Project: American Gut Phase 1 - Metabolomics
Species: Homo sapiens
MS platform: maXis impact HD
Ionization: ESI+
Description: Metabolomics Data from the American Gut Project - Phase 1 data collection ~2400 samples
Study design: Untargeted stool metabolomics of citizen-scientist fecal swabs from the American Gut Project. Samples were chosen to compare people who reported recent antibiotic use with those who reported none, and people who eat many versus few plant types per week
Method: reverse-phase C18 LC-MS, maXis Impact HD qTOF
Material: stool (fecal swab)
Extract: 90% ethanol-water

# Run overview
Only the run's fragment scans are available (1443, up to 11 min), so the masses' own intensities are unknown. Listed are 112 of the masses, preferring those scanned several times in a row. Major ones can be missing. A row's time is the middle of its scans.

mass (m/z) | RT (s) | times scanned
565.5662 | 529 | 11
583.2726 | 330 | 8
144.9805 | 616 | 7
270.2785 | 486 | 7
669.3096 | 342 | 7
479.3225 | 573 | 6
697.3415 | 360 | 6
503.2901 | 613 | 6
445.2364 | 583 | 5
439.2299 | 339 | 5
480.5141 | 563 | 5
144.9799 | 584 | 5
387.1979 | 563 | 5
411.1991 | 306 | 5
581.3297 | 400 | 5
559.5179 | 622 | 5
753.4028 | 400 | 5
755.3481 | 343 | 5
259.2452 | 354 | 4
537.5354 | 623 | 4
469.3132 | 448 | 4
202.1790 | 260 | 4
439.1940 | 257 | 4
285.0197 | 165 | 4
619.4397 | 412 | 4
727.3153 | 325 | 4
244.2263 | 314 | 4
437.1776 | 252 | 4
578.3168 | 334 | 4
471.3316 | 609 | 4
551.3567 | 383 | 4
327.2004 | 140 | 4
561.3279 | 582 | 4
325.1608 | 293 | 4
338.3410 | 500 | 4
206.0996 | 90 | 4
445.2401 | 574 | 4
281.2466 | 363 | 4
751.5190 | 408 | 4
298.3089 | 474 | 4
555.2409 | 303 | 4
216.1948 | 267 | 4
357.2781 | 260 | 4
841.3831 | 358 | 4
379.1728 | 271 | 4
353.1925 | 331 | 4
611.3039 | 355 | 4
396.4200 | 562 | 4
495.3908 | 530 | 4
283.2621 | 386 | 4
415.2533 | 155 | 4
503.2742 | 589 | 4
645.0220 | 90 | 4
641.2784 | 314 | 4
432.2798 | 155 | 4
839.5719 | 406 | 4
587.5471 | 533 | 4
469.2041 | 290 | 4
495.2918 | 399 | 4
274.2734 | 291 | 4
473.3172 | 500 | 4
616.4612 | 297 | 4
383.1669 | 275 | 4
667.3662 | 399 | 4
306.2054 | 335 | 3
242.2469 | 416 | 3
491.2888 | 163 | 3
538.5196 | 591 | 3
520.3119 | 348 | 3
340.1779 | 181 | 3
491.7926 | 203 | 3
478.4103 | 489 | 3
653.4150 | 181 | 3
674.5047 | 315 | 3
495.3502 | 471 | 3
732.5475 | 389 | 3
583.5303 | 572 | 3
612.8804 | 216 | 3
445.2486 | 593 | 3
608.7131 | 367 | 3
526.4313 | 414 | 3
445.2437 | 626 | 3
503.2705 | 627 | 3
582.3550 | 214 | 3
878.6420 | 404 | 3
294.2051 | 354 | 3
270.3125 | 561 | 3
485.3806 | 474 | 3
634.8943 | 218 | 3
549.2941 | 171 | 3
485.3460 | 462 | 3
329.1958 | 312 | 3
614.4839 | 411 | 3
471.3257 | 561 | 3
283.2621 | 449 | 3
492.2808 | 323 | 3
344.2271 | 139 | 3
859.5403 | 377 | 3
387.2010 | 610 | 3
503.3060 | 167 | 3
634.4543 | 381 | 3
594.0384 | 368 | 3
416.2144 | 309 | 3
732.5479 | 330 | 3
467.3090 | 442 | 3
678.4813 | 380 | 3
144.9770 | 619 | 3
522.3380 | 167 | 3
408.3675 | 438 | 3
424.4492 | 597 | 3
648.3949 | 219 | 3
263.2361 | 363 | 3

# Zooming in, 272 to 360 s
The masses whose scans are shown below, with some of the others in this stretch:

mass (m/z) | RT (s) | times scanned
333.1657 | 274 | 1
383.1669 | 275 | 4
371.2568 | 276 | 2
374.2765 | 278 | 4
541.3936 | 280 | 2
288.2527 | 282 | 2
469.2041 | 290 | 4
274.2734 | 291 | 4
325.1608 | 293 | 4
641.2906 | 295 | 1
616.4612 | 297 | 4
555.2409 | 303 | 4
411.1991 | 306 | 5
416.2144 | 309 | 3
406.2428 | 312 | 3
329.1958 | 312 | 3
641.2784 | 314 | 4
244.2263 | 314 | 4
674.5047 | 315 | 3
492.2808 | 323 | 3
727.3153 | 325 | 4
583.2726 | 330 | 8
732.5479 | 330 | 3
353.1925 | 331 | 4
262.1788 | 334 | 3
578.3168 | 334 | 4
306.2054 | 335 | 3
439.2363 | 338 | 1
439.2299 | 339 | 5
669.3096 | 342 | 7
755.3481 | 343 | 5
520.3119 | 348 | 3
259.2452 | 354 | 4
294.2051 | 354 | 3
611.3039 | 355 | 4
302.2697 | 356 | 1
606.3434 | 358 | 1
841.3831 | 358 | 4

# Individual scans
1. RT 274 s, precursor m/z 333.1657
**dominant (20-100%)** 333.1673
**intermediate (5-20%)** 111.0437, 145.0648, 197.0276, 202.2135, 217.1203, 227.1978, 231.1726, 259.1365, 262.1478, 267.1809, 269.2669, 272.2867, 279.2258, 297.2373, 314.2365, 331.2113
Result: Ion formula probably C17H26NaO5+. Another ion of the same compound would help confirm this.

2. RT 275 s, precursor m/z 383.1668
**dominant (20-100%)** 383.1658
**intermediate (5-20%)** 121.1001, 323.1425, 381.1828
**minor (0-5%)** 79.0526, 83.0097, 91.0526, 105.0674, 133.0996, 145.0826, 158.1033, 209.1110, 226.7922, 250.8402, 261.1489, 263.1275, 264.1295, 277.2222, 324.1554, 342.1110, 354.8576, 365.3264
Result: Ion formula probably C17H28NaO8+. A better scan would help confirm this.

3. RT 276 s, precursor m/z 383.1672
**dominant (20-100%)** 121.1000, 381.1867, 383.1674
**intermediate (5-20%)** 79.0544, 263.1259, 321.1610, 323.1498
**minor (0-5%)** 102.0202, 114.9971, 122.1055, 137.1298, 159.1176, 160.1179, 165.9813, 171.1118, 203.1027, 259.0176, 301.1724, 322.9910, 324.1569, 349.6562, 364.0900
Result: Ion formula probably C17H28NaO8+. A better scan would help confirm this.

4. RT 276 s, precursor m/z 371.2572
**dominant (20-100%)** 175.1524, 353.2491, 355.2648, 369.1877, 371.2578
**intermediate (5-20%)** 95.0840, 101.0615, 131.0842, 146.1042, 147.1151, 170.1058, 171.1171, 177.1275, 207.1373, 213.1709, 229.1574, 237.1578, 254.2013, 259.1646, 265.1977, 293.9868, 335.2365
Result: Ion formula probably C24H35O3+.

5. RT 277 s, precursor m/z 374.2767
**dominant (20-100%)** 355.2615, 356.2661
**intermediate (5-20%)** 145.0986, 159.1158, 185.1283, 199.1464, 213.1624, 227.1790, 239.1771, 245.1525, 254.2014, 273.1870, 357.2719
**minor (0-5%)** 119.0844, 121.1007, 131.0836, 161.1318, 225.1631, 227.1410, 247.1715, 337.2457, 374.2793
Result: The ion is C24H37O3+. What was isolated is the M+1 isotope of that ion.

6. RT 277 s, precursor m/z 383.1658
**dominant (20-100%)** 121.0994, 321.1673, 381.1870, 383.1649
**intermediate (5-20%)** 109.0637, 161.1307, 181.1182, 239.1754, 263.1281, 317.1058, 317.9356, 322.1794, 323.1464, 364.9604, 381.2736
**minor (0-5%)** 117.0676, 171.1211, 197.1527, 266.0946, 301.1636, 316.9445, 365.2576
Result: Ion C17H28NaO8+, likely [M+Na]+ of C17H28O8; structure open.

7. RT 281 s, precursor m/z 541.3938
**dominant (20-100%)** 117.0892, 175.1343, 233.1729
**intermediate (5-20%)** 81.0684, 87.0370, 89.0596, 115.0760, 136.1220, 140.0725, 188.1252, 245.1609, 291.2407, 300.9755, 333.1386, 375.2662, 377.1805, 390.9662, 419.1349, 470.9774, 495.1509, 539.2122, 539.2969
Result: The ion is C27H57O10+. Much of the strong signal is not assigned to this ion.

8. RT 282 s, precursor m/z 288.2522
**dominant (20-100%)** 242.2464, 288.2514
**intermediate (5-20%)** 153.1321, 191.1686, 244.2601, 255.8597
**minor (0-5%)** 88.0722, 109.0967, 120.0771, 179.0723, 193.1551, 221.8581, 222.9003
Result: The ion is C16H34NO3+. A better scan would help confirm this.

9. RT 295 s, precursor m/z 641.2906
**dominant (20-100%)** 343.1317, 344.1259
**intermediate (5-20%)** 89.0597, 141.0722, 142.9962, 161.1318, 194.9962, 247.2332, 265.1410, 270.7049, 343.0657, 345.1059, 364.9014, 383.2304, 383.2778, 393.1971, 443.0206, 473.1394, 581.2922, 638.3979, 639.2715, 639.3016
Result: By mass alone: 161.1318 C12H17+, 142.9962 C5H3O5+, 89.0597 C4H9O2+.

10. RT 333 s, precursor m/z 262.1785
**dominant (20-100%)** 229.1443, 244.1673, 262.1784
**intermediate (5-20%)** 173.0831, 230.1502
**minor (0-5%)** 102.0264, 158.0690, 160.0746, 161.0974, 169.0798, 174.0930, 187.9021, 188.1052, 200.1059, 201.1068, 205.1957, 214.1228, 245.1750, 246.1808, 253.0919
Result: Ion formula probably C16H24NO2+. A better scan would help confirm this.

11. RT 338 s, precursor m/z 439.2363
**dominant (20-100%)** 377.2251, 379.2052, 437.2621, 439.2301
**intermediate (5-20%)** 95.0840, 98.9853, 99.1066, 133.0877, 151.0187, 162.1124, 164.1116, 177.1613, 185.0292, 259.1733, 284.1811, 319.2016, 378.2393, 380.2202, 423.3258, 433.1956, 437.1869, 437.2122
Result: Precursor loses C6H12O6 to 259.1733. By mass alone: 162.1124 C7H16NO3+.

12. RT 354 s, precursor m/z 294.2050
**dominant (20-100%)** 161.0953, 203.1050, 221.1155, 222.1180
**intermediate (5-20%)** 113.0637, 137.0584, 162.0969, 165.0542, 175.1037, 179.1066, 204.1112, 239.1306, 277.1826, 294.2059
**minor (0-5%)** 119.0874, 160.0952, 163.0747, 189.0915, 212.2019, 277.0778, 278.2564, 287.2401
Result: Ion formula probably C17H28NO3+. A better scan would help confirm this.
Peaks: m/z 294.2059 C17H28NO3+ (precursor); m/z 221.1155 C13H17O3+ (C4H11N lost); m/z 179.1066 C11H15O2+ (C6H13NO lost); m/z 165.0542 C9H9O3+ (C8H19N lost); m/z 161.0953 C11H13O+ (C6H15NO2 lost)

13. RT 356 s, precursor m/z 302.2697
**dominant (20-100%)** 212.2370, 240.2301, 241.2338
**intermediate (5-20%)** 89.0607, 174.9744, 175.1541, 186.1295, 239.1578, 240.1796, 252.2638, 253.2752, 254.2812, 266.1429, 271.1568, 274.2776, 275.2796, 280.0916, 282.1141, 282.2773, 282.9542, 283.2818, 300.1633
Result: The ion is C17H36NO3+. A better scan would help confirm this.

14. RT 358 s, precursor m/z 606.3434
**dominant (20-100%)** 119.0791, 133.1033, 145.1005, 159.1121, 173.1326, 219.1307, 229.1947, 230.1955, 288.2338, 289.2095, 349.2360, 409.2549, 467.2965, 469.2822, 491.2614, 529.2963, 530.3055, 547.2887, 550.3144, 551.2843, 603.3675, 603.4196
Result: By mass alone: 173.1326 C13H17+, 145.1005 C11H13+.

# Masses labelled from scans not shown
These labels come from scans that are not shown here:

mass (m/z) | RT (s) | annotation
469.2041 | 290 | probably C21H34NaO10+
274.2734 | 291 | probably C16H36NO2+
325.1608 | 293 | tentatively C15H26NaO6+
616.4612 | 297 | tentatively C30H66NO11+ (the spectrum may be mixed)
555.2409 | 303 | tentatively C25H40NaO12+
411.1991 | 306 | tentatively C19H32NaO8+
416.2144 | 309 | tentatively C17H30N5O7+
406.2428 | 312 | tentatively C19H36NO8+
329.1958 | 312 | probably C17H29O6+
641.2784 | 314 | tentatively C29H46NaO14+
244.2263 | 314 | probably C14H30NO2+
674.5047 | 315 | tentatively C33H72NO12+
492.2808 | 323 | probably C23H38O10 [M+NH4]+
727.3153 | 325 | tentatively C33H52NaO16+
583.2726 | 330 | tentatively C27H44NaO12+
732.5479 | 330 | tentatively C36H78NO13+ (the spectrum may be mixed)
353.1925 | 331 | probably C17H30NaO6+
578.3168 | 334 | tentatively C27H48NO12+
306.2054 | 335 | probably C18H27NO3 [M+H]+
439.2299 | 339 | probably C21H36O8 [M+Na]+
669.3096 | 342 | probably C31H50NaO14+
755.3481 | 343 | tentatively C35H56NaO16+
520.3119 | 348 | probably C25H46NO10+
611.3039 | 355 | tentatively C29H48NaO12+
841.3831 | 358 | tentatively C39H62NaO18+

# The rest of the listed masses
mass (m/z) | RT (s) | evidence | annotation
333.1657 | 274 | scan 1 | tentatively C17H26NaO5+
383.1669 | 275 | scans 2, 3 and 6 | probably C17H28O8 [M+Na]+
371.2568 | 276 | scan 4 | tentatively C24H35O3+
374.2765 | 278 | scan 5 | perhaps an isotope peak of C24H37O3+
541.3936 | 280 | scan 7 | probably C27H57O10+ (the spectrum may be mixed)
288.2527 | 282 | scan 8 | probably C16H34NO3+
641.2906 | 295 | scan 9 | unknown
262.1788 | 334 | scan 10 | tentatively C16H24NO2+
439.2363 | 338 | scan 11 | unknown
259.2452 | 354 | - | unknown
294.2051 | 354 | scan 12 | tentatively C17H28NO3+
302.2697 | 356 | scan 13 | probably C17H36NO3+
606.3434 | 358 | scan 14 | unknown